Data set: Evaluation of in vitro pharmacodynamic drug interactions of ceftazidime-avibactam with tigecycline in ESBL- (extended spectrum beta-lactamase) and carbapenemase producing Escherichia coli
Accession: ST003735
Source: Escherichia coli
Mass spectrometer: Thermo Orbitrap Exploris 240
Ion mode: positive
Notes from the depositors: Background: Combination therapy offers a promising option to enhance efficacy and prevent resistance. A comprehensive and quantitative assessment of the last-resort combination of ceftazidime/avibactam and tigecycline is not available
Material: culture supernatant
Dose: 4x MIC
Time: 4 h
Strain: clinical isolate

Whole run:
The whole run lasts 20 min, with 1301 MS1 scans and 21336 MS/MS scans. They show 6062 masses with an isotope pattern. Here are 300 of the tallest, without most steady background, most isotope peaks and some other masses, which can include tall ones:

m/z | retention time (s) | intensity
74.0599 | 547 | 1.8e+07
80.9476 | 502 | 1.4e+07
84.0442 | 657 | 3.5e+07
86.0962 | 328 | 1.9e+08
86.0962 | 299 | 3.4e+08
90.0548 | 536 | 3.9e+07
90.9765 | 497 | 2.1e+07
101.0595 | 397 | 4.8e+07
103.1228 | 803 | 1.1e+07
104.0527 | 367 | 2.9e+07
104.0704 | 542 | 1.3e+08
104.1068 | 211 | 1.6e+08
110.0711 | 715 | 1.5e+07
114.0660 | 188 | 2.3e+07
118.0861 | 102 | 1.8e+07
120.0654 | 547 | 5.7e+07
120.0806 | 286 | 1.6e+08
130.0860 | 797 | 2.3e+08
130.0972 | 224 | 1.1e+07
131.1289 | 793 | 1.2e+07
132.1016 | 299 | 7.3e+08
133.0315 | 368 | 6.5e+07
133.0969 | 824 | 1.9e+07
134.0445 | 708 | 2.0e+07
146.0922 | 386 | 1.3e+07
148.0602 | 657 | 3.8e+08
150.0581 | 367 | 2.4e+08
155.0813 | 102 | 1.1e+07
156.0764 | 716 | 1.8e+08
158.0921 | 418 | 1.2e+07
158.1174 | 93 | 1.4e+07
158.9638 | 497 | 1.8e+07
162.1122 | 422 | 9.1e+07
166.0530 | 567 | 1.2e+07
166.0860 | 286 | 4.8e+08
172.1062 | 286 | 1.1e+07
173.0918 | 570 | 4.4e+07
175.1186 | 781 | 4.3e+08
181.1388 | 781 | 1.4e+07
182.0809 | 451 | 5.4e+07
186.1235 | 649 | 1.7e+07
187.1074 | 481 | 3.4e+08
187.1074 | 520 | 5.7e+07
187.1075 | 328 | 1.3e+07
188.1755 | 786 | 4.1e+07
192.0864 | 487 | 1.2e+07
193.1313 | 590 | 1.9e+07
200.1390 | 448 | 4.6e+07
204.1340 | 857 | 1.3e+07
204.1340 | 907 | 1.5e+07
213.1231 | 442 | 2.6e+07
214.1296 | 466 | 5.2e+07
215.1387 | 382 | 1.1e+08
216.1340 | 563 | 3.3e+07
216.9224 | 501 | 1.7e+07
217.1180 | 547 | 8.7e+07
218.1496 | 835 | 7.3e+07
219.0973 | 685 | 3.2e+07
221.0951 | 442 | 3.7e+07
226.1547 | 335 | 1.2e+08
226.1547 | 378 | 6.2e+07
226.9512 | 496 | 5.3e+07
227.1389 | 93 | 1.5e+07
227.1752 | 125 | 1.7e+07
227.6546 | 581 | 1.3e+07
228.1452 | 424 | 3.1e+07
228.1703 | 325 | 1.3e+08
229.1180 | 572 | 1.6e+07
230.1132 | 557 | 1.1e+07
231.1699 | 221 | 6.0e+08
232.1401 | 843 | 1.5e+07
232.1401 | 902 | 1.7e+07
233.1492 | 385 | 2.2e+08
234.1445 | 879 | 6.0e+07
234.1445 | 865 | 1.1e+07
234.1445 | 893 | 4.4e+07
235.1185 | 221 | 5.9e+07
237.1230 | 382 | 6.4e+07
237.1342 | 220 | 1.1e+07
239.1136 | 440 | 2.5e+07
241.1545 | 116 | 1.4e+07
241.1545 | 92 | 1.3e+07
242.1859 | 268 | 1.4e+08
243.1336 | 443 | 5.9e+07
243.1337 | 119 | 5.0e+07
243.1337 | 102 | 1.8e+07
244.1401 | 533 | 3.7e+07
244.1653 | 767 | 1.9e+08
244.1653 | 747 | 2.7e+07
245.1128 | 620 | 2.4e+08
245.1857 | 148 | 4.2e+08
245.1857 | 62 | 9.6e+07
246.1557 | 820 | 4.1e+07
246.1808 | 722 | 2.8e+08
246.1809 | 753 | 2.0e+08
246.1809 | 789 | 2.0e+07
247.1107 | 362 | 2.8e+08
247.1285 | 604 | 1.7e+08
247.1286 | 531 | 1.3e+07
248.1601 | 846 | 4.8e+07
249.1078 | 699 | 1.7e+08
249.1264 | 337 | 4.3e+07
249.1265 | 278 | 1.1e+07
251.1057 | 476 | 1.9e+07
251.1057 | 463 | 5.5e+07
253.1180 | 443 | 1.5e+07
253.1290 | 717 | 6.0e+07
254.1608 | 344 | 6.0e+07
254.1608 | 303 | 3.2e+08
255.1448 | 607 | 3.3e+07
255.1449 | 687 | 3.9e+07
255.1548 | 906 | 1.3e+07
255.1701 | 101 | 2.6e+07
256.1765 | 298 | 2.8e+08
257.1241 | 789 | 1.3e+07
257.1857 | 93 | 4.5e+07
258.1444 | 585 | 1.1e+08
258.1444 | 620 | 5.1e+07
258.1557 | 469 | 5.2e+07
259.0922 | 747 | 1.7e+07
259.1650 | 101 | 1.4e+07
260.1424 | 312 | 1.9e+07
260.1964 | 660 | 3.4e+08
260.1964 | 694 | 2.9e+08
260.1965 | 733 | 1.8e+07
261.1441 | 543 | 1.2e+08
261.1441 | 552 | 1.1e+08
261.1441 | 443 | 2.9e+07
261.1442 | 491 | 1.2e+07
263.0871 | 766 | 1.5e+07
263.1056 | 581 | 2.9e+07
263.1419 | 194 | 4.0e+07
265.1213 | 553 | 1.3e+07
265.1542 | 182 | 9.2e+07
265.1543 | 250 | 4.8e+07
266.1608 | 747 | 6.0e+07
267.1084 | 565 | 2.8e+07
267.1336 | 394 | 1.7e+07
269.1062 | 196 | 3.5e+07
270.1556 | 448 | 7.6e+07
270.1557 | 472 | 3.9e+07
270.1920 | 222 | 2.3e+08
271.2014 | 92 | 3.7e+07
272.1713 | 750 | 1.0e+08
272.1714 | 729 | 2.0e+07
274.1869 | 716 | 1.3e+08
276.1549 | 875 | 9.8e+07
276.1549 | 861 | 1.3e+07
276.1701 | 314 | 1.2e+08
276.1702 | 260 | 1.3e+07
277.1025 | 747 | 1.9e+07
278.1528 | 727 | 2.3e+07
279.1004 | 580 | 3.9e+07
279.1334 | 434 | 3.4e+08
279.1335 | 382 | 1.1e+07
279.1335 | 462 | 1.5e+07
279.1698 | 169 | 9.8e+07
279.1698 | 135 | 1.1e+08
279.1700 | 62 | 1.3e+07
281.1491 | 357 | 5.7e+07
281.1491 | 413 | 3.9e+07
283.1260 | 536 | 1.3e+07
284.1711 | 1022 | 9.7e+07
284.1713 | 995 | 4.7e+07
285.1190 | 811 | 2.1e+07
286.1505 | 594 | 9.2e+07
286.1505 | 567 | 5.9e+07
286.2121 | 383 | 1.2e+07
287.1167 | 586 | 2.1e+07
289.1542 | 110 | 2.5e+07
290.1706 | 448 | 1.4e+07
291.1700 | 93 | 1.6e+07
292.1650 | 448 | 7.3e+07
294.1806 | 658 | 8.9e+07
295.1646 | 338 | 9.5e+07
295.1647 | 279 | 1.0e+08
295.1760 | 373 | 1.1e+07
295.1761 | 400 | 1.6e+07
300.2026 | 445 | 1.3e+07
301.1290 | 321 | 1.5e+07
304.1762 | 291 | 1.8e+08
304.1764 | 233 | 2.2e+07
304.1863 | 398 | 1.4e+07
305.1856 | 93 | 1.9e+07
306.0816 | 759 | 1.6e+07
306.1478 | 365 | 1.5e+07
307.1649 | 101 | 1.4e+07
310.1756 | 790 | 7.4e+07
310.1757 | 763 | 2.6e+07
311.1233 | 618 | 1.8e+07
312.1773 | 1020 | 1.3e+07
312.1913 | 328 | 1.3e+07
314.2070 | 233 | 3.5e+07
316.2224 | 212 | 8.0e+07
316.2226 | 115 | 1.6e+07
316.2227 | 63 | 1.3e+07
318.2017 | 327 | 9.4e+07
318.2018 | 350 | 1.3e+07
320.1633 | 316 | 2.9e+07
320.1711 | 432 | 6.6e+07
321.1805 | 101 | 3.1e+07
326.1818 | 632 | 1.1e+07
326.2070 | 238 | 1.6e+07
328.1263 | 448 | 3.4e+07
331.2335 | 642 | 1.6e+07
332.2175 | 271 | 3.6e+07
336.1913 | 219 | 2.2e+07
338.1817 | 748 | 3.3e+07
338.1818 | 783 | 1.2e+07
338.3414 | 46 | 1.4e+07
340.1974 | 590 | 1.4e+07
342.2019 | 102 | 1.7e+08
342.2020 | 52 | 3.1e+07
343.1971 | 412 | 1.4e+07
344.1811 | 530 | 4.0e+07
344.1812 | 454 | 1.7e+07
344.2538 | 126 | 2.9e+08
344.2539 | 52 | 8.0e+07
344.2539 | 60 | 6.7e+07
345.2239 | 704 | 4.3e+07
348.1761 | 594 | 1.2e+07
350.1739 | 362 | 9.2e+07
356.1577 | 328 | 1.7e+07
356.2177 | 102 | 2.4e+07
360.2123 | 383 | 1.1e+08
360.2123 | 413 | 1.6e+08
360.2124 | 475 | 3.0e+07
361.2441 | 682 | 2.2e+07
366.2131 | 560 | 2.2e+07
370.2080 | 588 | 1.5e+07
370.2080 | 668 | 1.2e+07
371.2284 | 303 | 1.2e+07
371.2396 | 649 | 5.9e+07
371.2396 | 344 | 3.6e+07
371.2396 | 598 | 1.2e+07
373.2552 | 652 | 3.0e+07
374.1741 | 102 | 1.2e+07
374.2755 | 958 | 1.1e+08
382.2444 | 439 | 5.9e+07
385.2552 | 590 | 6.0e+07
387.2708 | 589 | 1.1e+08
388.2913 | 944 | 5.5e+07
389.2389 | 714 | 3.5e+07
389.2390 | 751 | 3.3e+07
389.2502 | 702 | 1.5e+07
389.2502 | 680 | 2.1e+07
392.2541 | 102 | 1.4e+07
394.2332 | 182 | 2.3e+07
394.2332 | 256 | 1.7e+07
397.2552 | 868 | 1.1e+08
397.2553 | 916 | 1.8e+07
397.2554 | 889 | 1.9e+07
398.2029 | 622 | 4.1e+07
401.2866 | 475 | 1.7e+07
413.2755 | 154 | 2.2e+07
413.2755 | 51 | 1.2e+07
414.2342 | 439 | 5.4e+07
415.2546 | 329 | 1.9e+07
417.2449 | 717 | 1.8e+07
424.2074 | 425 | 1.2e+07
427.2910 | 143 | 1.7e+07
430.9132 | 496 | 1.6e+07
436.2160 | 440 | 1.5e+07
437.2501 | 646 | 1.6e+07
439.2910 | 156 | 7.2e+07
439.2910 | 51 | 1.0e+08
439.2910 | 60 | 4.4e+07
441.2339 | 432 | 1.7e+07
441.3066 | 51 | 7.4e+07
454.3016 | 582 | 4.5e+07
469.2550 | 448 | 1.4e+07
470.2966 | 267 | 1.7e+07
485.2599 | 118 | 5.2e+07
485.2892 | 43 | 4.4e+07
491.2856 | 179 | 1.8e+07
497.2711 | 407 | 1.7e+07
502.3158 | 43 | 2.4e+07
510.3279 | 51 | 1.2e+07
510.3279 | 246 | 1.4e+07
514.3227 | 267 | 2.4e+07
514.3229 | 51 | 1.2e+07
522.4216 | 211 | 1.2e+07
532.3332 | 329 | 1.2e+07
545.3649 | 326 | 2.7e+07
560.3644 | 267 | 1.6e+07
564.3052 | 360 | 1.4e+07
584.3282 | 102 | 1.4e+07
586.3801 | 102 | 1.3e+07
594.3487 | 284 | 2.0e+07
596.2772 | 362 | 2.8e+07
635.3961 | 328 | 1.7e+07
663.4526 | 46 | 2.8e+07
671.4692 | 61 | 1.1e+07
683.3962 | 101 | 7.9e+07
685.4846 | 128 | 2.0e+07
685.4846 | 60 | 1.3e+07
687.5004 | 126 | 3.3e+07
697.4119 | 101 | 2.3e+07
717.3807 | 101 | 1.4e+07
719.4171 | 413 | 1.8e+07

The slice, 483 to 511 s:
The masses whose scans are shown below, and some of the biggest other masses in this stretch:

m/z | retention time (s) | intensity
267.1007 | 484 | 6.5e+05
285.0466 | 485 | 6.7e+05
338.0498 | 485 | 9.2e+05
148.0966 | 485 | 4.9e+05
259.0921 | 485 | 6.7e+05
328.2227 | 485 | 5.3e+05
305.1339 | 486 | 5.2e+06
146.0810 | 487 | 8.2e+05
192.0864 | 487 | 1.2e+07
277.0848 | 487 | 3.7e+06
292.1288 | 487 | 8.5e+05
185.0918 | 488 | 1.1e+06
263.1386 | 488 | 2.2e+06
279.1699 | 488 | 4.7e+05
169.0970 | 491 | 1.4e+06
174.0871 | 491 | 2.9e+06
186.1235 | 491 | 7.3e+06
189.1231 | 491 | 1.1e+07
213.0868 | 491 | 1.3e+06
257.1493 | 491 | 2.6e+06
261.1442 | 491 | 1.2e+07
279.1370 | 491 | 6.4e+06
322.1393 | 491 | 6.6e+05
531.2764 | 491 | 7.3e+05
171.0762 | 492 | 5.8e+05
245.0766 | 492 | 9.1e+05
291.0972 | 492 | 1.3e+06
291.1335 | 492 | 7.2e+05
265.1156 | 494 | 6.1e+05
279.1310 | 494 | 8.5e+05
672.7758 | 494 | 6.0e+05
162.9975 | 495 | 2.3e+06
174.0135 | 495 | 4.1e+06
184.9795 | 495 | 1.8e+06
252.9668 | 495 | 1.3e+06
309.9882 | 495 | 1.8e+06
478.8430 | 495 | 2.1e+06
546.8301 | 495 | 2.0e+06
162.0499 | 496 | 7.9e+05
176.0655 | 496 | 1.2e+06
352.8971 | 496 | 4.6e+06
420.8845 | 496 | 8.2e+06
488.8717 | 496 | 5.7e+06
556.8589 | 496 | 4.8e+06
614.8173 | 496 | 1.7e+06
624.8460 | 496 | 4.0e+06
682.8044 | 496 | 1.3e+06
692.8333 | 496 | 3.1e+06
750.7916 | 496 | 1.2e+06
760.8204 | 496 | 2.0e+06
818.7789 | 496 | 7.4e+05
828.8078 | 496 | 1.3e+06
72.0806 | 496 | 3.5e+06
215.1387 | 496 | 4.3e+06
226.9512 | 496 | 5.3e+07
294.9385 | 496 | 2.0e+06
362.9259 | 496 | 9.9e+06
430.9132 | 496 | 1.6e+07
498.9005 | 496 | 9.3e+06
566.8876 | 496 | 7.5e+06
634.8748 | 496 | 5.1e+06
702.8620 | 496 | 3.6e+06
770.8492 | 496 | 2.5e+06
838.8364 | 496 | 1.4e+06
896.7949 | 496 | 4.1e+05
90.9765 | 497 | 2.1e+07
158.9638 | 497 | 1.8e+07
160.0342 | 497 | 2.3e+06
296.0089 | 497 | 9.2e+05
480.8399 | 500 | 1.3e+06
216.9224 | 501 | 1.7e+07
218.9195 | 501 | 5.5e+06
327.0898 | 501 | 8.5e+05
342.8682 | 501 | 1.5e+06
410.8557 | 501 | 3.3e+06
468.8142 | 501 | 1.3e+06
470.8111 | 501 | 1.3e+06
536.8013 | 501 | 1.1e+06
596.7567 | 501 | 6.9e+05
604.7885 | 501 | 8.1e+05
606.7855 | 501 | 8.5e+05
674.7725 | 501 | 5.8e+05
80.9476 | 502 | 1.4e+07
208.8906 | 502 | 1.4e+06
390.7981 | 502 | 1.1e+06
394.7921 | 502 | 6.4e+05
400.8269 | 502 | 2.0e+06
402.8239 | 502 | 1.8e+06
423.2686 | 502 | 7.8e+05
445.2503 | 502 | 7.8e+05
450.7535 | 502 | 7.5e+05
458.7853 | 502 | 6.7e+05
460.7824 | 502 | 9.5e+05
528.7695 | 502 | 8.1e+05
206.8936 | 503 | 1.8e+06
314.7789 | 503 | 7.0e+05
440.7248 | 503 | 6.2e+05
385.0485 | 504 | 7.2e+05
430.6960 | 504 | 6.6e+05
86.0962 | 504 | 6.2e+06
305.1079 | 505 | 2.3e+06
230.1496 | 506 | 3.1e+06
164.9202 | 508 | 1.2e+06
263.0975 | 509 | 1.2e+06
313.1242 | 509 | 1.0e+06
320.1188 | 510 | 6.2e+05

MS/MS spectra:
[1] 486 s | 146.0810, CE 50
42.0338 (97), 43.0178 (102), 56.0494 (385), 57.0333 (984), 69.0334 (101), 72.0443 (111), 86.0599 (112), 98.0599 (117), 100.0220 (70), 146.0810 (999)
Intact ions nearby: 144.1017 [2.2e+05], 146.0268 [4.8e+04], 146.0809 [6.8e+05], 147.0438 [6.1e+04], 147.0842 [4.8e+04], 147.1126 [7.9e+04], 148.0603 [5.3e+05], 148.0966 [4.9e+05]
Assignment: The ion is C6H12NO3+. (p = 1.00).
Annotated peaks: 146.0810 = C6H12NO3+ (precursor); 98.0599 = C5H8NO+ (loss of CH4O2); 86.0599 = C4H8NO+ (loss of C2H4O2); 72.0443 = C3H6NO+ (loss of C3H6O2); 69.0334 = C4H5O+ (loss of C2H7NO2); 57.0333 = C3H5O+ (loss of C3H7NO2); 56.0494 = C3H6N+ (loss of C3H6O3); 43.0178 = C2H3O+; 42.0338 = C2H4N+

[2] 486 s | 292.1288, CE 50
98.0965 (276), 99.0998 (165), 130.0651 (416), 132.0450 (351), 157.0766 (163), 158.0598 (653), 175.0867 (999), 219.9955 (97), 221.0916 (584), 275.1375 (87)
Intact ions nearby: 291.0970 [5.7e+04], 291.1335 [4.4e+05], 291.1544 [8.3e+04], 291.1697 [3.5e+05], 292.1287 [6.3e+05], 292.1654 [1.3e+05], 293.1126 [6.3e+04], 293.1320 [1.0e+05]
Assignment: Ion C14H18N3O4+, likely [M+H]+ of C14H17N3O4; structure open. (p = 0.78). Class: Carboxylic acids and derivatives.
Ranked candidates for C14H17N3O4 [M+H]+: CC(N)C(=O)NC(CC1C(=O)Nc2ccccc21)C(=O)O (in silico): 0.06; CC(NC(=O)C(N)CC1C(=O)Nc2ccccc21)C(=O)O (in silico): 0.04; none of these: 0.90
Annotated peaks: 221.0916 = C11H13N2O3+ (loss of C3H5NO); 175.0867 = C10H11N2O+; 158.0598 = C10H8NO+; 157.0766 = C10H9N2+; 132.0450 = C8H6NO+; 130.0651 = C9H8N+; 98.0965 = C6H12N+

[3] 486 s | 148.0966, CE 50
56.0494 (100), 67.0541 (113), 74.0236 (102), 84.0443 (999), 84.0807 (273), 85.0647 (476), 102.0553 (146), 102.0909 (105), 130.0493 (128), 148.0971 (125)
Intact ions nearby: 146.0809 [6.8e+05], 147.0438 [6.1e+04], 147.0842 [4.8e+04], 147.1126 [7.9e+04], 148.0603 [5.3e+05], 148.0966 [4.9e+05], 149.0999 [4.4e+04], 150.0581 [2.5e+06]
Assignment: The ion is C6H14NO3+. (p = 1.00). Class: Carboxylic acids and derivatives.
Annotated peaks: 148.0971 = C6H14NO3+ (precursor); 102.0909 = C5H12NO+ (loss of CH2O2); 102.0553 = C4H8NO2+ (loss of C2H6O); 85.0647 = C5H9O+ (loss of CH5NO2); 84.0807 = C5H10N+ (loss of CH2O2 + H2O); 84.0443 = C4H6NO+; 74.0236 = C2H4NO2+ (loss of C4H10O); 67.0541 = C5H7+; 56.0494 = C3H6N+ (loss of C3H8O3)

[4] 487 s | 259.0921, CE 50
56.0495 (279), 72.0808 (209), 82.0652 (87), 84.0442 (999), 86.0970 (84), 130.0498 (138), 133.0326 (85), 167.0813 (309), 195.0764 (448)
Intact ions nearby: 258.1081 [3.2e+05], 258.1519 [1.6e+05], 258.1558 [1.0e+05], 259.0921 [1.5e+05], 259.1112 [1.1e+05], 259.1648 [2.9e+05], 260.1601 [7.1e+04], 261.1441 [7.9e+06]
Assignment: The ion is C10H15N2O6+. (p = 0.99). Class: Carboxylic acids and derivatives.
Ranked candidates: Glu-glu, NC(CCC(=O)O)C(=O)NC(CCC(=O)O)C(=O)O as [M+H-H2O]+: 0.24; O=C(O)CCC1N=C(O)C(CCC(=O)O)N=C1O as [M+H]+: 0.07; PyroGlu-Glu, O=C(O)CCC(NC(=O)C1CCC(=O)N1)C(=O)O as [M+H]+: 0.05; .gamma.-Glutamyl-L-glutamic Acid, NC(CCC(=O)NC(CCC(=O)O)C(=O)O)C(=O)O as [M+H-H2O]+: 0.03; none of these: 0.61
Annotated peaks: 195.0764 = C9H11N2O3+ (loss of CH2O2 + H2O); 167.0813 = C8H11N2O2+ (loss of C2H4O4); 130.0498 = C5H8NO3+; 86.0970 = C5H12N+; 84.0442 = C4H6NO+; 82.0652 = C5H8N+; 72.0808 = C4H10N+; 56.0495 = C3H6N+

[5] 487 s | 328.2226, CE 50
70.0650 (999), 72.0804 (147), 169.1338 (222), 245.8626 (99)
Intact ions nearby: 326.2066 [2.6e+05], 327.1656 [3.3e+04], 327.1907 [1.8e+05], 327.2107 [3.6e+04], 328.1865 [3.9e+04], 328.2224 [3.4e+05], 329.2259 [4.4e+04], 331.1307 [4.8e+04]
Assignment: The ion is C16H30N3O4+. (p = 0.99).
Ranked candidates for C16H29N3O4 [M+H]+: Diprotin B, CC(C)CC(NC(=O)C1CCCN1C(=O)C(N)C(C)C)C(=O)O: 0.15; CCC(C)C(NC(=O)C1CCCN1C(=O)C(N)C(C)C)C(=O)O: 0.08; none of these: 0.77
Annotated peaks: 169.1338 = C9H17N2O+; 72.0804 = C4H10N+; 70.0650 = C4H8N+

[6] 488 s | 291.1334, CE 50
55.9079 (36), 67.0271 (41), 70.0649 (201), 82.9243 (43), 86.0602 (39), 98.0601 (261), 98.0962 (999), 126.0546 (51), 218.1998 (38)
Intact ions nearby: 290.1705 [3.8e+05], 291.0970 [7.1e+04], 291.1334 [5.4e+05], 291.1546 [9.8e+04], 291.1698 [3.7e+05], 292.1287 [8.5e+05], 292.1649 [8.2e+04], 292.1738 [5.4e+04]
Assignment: Ion C15H19N2O4+, likely [M+H]+ of C15H18N2O4; structure open. (p = 0.87).
Annotated peaks: 126.0546 = C6H8NO2+; 98.0962 = C6H12N+; 98.0601 = C5H8NO+; 70.0649 = C4H8N+

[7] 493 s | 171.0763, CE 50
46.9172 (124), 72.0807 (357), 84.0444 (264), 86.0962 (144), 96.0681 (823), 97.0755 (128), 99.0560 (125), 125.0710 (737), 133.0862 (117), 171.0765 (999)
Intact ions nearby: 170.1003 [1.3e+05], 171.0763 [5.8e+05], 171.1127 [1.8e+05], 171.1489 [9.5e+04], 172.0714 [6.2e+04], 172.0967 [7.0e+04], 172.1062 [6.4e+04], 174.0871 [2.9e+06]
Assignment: The ion is C7H11N2O3+. (p = 1.00).
Annotated peaks: 171.0765 = C7H11N2O3+ (precursor); 125.0710 = C6H9N2O+ (loss of CH2O2); 99.0560 = C4H7N2O+ (loss of C3H4O2); 97.0755 = C5H9N2+ (loss of C2H2O3); 84.0444 = C4H6NO+ (loss of C3H5NO2); 72.0807 = C4H10N+ (loss of C3HNO3)

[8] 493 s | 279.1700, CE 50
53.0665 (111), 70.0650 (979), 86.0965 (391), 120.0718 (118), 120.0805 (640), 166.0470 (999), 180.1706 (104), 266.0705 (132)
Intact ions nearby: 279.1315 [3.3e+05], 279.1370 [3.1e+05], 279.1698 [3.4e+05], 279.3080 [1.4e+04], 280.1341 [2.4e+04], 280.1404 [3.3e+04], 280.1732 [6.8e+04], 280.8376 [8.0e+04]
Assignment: Ion C15H23N2O3+, likely [M+H]+ of C15H22N2O3; structure open. (p = 0.95) Class: Carboxylic acids and derivatives. The spectrum may be mixed.
Ranked candidates for C15H22N2O3 [M+H]+: H-Leu-Phe-OH, CC(C)CC(N)C(=O)NC(Cc1ccccc1)C(=O)O: 0.06; H-Ile-Phe, CCC(C)C(N)C(=O)NC(Cc1ccccc1)C(=O)O: 0.04; none of these: 0.90
Annotated peaks: 120.0805 = C8H10N+; 86.0965 = C5H12N+; 70.0650 = C4H8N+

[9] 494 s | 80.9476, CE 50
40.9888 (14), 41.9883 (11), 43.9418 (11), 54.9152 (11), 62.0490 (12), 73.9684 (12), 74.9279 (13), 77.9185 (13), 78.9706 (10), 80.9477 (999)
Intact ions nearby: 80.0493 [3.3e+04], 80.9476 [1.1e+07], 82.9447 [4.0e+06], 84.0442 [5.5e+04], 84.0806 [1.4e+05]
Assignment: Reads as inorganic or metal-containing ion. (p = 0.65)

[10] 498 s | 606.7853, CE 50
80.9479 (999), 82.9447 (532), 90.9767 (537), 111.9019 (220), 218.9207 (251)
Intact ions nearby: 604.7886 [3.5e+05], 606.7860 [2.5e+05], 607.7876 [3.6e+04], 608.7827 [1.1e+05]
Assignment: Reads as inorganic or metal-containing ion. (p = 0.80)

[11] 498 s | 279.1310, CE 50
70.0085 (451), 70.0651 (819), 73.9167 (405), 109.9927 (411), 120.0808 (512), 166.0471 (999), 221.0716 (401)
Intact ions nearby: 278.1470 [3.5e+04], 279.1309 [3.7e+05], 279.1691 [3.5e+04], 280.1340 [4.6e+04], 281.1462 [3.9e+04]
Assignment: The ion is C12H20N2NaO4+. Another ion of the same compound would help confirm this. (p = 0.98).
Annotated peaks: 166.0471 = C6H9NNaO3+; 120.0808 = C8H10N+; 70.0651 = C4H8N+

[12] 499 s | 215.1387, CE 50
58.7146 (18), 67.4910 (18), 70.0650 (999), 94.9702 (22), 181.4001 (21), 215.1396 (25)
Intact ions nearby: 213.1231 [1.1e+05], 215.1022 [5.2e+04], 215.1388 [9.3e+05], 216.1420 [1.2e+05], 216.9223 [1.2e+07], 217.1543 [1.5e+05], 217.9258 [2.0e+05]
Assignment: Ion C10H19N2O3+, likely [M+H]+ of C10H18N2O3; structure open. (p = 0.91). Class: Carboxylic acids and derivatives. This scan alone may not settle the call.
Ranked candidates for C10H18N2O3 [M+H]+: H-Pro-Val-OH, CC(C)C(NC(=O)C1CCCN1)C(=O)O: 0.31; none of these: 0.69
Annotated peaks: 215.1396 = C10H19N2O3+ (precursor); 70.0650 = C4H8N+

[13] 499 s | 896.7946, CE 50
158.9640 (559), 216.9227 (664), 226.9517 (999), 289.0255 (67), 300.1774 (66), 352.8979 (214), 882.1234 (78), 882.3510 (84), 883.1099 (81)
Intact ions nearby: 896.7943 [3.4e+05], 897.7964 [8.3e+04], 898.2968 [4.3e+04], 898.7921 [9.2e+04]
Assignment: Reads as salt cluster ion (C12H12O24ClNa14+). (p = 0.86)

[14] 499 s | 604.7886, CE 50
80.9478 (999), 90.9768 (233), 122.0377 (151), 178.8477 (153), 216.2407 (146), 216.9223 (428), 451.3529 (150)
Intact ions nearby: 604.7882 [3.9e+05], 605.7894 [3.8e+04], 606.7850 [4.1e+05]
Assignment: Reads as inorganic or metal-containing ion. (p = 0.80)

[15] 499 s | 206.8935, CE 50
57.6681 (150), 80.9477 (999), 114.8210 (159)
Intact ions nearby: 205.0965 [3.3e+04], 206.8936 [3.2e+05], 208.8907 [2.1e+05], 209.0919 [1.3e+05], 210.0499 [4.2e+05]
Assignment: Reads as salt cluster ion (CHO2Cl2Na4+). This scan alone may not settle the call. (p = 0.95)

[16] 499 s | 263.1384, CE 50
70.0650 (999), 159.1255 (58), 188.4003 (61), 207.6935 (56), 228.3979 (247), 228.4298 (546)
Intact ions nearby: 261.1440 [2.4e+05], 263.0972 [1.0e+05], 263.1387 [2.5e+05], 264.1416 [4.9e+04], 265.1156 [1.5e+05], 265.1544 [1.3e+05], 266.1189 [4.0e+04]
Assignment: Likely Prolylyphenylalanine, O=C(O)C(Cc1ccccc1)NC(=O)C1CCCN1 or a close isomer (C14H18N2O3, [M+H]+). This scan alone may not settle the call. (p = 0.70).
Annotated peaks: 70.0650 = C4H8N+

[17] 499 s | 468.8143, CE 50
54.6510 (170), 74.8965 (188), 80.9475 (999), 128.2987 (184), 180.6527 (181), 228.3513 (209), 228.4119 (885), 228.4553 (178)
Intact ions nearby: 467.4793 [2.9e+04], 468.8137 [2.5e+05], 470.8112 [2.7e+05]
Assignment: Reads as inorganic or metal-containing ion. This scan alone may not settle the call. (p = 0.78)

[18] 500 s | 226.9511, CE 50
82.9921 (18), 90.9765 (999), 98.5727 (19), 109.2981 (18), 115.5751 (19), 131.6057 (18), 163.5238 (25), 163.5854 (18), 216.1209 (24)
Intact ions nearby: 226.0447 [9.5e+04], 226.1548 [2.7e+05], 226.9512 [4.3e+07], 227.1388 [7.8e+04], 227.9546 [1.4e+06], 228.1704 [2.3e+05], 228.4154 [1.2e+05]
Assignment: Reads as salt cluster ion. This scan alone may not settle the call. (p = 0.95)

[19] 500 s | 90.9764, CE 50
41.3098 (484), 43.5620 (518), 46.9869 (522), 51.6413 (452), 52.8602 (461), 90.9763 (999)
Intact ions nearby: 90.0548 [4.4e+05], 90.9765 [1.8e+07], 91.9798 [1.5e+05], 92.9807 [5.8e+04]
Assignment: Reads as salt cluster ion. This scan alone may not settle the call. (p = 0.78)

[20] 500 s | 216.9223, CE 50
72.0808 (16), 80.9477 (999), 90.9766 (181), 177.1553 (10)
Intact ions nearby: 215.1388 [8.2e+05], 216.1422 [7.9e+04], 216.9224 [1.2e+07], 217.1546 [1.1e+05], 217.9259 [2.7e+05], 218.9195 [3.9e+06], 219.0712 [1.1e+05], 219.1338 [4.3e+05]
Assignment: Reads as salt cluster ion (C2O2ClF3Na3+). (p = 0.97)

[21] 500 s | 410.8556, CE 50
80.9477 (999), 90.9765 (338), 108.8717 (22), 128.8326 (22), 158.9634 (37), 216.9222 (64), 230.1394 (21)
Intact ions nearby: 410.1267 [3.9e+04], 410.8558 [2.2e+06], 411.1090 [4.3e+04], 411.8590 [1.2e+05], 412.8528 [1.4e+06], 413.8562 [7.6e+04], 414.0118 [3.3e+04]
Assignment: Reads as inorganic or metal-containing ion. (p = 0.80)

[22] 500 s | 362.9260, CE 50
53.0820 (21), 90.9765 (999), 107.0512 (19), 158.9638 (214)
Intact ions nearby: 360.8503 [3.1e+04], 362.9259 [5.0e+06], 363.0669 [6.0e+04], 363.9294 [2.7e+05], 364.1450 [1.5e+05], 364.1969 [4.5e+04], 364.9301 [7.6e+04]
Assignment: Reads as salt cluster ion. (p = 0.65)

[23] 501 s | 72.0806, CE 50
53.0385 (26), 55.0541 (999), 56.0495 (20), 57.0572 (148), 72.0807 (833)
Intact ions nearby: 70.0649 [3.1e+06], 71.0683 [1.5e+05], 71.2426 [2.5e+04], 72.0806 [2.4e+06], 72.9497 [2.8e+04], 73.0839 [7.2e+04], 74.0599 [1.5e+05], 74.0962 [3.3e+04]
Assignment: The ion is C4H10N+. Possibly formed in the source. (p = 1.00).
Annotated peaks: 72.0807 = C4H10N+ (precursor); 55.0541 = C4H7+ (loss of NH3)

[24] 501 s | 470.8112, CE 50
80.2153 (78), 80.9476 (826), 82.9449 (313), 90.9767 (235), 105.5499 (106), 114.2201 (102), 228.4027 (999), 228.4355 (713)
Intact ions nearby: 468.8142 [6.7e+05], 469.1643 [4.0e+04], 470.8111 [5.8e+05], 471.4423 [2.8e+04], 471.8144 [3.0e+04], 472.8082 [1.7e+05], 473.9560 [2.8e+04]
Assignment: Reads as inorganic or metal-containing ion. (p = 0.80)

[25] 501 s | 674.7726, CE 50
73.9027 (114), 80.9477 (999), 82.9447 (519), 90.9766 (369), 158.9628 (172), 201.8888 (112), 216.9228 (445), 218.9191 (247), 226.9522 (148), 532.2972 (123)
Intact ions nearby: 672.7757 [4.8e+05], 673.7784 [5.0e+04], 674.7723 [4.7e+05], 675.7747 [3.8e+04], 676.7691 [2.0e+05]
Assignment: Reads as inorganic or metal-containing ion. (p = 0.80)

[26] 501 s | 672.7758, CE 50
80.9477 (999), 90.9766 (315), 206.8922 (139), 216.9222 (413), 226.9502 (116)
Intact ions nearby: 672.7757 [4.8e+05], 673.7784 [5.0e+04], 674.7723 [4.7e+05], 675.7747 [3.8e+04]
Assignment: Reads as inorganic or metal-containing ion. (p = 0.80)

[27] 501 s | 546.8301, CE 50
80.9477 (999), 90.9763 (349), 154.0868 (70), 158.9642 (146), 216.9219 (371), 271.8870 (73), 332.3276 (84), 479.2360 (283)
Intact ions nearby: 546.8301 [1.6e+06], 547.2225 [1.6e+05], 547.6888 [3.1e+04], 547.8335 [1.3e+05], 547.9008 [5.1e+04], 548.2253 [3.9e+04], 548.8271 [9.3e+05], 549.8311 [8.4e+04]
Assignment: Reads as inorganic or metal-containing ion. (p = 0.80)

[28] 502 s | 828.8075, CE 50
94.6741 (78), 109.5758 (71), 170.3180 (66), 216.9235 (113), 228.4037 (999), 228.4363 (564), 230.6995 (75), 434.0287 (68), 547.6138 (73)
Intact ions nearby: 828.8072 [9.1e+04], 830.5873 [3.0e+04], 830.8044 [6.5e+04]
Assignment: Reads as salt cluster ion (C11H11O22ClNa13+). This scan alone may not settle the call. (p = 0.75)

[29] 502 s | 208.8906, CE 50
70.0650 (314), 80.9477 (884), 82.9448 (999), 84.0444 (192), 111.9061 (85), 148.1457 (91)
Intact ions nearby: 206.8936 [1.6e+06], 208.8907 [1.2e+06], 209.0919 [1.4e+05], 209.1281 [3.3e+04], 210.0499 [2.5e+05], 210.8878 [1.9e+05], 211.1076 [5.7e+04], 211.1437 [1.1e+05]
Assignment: Unassigned.

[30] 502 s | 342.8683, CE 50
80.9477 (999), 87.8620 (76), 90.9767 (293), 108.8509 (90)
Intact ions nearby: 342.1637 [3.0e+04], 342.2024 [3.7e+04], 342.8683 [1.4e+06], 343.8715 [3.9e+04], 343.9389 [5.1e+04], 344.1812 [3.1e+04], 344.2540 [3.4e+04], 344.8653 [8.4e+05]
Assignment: Reads as inorganic or metal-containing ion. (p = 0.65)

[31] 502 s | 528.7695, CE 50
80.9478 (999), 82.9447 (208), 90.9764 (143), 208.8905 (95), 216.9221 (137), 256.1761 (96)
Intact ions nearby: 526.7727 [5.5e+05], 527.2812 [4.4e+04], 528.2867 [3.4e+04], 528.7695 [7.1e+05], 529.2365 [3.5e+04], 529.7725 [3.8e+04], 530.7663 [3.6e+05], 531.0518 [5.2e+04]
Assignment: Reads as inorganic or metal-containing ion. (p = 0.80)

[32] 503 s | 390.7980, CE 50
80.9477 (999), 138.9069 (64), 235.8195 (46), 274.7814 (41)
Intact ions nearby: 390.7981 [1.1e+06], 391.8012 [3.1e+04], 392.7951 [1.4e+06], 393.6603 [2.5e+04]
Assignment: Reads as inorganic or metal-containing ion. (p = 0.65)

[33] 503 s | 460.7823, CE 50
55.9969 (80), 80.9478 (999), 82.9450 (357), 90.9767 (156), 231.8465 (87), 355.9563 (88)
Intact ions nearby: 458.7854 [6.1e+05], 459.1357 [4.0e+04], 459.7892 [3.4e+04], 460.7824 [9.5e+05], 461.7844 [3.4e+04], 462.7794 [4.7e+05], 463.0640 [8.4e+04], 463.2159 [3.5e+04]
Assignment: Reads as inorganic or metal-containing ion. This scan alone may not settle the call. (p = 0.78)

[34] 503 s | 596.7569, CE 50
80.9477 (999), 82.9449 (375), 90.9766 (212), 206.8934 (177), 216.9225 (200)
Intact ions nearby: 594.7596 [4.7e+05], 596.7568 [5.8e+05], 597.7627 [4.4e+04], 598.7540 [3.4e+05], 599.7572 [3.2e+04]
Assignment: Reads as inorganic or metal-containing ion. (p = 0.80)

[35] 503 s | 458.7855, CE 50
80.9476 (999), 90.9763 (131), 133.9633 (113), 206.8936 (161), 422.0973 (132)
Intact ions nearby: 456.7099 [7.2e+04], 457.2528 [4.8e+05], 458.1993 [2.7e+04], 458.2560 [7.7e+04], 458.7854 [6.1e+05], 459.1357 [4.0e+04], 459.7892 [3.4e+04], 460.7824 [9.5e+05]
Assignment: Reads as inorganic or metal-containing ion. (p = 0.80)

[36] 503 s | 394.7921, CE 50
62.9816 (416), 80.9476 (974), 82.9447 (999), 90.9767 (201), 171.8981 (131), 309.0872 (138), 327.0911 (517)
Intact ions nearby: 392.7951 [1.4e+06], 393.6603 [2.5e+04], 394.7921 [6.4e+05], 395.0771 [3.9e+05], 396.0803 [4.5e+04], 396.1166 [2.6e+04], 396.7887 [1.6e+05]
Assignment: Reads as inorganic or metal-containing ion. (p = 0.80)

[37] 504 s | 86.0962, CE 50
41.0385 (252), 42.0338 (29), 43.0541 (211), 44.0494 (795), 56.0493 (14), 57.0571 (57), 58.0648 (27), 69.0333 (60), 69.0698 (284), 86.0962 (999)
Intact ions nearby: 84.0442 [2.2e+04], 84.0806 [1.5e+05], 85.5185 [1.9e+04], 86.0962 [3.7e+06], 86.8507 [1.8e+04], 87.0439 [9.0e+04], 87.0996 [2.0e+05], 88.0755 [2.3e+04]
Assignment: The ion is C5H12N+. Possibly formed in the source. (p = 1.00).
Annotated peaks: 86.0962 = C5H12N+ (precursor); 69.0698 = C5H9+ (loss of NH3); 44.0494 = C2H6N+ (loss of C3H6); 43.0541 = C3H7+ (loss of C2H5N); 41.0385 = C3H5+ (loss of C2H7N)

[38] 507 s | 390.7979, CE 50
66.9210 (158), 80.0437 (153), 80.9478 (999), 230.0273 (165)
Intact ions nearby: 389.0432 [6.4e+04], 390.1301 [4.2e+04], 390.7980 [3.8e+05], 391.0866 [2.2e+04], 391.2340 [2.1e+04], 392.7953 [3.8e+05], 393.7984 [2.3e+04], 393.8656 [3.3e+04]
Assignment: Reads as inorganic or metal-containing ion. (p = 0.65)

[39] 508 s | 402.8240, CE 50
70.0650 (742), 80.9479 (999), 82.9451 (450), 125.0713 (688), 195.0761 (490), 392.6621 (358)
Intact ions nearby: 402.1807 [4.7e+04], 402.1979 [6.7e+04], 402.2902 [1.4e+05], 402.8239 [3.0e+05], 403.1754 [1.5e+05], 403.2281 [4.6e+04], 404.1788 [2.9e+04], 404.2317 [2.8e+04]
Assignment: Reads as inorganic or metal-containing ion. This scan alone may not settle the call. (p = 0.78)

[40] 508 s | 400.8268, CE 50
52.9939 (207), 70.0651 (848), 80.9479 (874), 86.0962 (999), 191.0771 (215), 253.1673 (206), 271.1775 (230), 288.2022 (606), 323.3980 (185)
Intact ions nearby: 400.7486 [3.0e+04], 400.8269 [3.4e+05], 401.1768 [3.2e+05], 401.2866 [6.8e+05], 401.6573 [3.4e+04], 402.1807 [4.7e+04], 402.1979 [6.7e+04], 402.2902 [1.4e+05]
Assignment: Reads as inorganic or metal-containing ion. This scan alone may not settle the call. (p = 0.78) The spectrum may be mixed.

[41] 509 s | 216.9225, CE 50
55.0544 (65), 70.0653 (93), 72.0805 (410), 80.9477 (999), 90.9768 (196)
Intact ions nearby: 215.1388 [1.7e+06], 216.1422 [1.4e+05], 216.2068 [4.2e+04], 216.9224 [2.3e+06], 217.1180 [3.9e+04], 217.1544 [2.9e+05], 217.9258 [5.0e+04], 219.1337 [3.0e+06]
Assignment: Reads as salt cluster ion (C2O2ClF3Na3+). (p = 0.96)

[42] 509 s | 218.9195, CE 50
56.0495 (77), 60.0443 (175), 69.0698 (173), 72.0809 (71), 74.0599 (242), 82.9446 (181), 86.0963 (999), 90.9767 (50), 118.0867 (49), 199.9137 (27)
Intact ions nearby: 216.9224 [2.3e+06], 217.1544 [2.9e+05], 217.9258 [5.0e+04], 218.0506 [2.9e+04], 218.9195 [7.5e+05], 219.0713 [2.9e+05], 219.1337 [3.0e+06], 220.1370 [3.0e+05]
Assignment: No annotation. The spectrum may be mixed.

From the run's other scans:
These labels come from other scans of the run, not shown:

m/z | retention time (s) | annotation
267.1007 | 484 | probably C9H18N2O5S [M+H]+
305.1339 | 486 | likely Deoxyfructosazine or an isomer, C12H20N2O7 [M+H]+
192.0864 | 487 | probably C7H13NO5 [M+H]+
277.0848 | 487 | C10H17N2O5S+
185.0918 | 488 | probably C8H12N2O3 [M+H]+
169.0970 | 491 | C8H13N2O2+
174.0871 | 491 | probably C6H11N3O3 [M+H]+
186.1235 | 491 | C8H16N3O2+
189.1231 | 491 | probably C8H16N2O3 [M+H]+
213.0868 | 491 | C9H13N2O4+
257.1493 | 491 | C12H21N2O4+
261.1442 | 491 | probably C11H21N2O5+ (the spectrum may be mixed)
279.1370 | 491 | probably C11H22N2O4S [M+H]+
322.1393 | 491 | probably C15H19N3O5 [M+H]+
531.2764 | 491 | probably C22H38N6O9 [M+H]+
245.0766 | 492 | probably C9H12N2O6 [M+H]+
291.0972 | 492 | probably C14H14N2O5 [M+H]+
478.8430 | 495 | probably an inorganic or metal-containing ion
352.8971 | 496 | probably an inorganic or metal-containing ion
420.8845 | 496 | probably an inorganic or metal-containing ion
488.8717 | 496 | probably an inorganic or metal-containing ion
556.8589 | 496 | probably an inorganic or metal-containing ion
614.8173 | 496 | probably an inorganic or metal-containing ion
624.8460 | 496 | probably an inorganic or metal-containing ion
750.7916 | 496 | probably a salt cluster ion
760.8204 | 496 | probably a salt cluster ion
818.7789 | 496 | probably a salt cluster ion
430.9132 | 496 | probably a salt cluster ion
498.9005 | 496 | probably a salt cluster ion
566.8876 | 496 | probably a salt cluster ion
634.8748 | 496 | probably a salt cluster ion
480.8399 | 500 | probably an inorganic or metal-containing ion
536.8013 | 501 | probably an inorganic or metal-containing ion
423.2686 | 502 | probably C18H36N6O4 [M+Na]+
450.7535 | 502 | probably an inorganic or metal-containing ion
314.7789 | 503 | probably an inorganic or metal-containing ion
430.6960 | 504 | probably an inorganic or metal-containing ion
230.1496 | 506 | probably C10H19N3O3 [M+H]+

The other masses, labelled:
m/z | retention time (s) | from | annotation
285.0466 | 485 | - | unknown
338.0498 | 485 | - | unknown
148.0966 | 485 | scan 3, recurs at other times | C6H14NO3+ (perhaps background, or a peak's tail)
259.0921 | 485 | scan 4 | C10H15N2O6+
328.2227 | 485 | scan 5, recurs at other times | C16H30N3O4+ (perhaps background, or a peak's tail)
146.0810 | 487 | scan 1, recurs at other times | C6H12NO3+ (perhaps background, or a peak's tail)
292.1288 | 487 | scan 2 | probably C14H17N3O4 [M+H]+
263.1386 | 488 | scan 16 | likely Prolylyphenylalanine or an isomer, C14H18N2O3 [M+H]+
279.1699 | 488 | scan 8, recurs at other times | probably C15H22N2O3 [M+H]+ (the spectrum may be mixed) (perhaps background, or a peak's tail)
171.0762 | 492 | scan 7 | C7H11N2O3+
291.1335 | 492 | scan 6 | probably C15H18N2O4 [M+H]+
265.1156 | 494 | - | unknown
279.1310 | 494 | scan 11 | probably C12H20N2NaO4+
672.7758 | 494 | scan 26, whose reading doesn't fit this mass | unknown
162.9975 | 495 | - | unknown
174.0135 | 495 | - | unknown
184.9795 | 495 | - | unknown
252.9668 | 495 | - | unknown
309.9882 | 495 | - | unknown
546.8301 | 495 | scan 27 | probably an inorganic or metal-containing ion
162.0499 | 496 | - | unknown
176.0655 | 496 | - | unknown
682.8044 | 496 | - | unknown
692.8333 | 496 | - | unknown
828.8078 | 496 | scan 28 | probably a salt cluster ion
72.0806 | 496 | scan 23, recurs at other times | C4H10N+ (perhaps background, or a peak's tail)
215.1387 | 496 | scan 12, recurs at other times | probably C10H18N2O3 [M+H]+ (perhaps background, or a peak's tail)
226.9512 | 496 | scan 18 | probably a salt cluster ion
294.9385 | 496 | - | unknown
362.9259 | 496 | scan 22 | probably a salt cluster ion
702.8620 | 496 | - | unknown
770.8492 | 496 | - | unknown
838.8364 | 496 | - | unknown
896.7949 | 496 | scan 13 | probably a salt cluster ion
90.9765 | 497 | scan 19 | probably a salt cluster ion
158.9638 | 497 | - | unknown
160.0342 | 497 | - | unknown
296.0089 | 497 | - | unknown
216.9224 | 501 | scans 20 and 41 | probably a salt cluster ion
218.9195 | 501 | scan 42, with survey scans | probably an isotope peak of 216.9224
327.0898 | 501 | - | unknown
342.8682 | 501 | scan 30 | probably an inorganic or metal-containing ion
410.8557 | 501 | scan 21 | probably an inorganic or metal-containing ion
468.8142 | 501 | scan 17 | probably an inorganic or metal-containing ion
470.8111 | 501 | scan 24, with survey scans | probably an isotope peak of 468.8142
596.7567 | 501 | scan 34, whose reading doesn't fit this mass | unknown
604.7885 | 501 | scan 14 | probably an inorganic or metal-containing ion
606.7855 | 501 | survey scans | probably an isotope peak of 604.7885
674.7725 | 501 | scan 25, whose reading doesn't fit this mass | unknown
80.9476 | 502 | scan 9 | probably an inorganic or metal-containing ion
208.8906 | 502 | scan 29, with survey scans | probably an isotope peak of 206.8936
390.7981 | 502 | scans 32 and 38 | probably an inorganic or metal-containing ion
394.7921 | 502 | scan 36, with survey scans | probably an isotope peak of 392.7951
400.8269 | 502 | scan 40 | probably an inorganic or metal-containing ion
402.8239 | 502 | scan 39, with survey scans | probably an isotope peak of 400.8269
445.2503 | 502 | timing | probably [M+2Na-H]+ of the molecule that gives 423.2686 (C18H36N6O4)
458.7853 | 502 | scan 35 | probably an inorganic or metal-containing ion
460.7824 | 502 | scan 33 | probably an inorganic or metal-containing ion
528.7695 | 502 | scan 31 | probably an inorganic or metal-containing ion
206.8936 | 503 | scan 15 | probably a salt cluster ion
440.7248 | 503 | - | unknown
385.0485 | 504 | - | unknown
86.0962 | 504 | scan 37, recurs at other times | C5H12N+ (perhaps background, or a peak's tail)
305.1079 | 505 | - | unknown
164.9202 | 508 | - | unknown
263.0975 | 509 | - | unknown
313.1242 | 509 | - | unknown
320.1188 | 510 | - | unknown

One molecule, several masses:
- At 502 s, 2 masses probably come from one molecule, C18H36N6O4: 423.2686 [M+Na]+ and 445.2503 [M+2Na-H]+.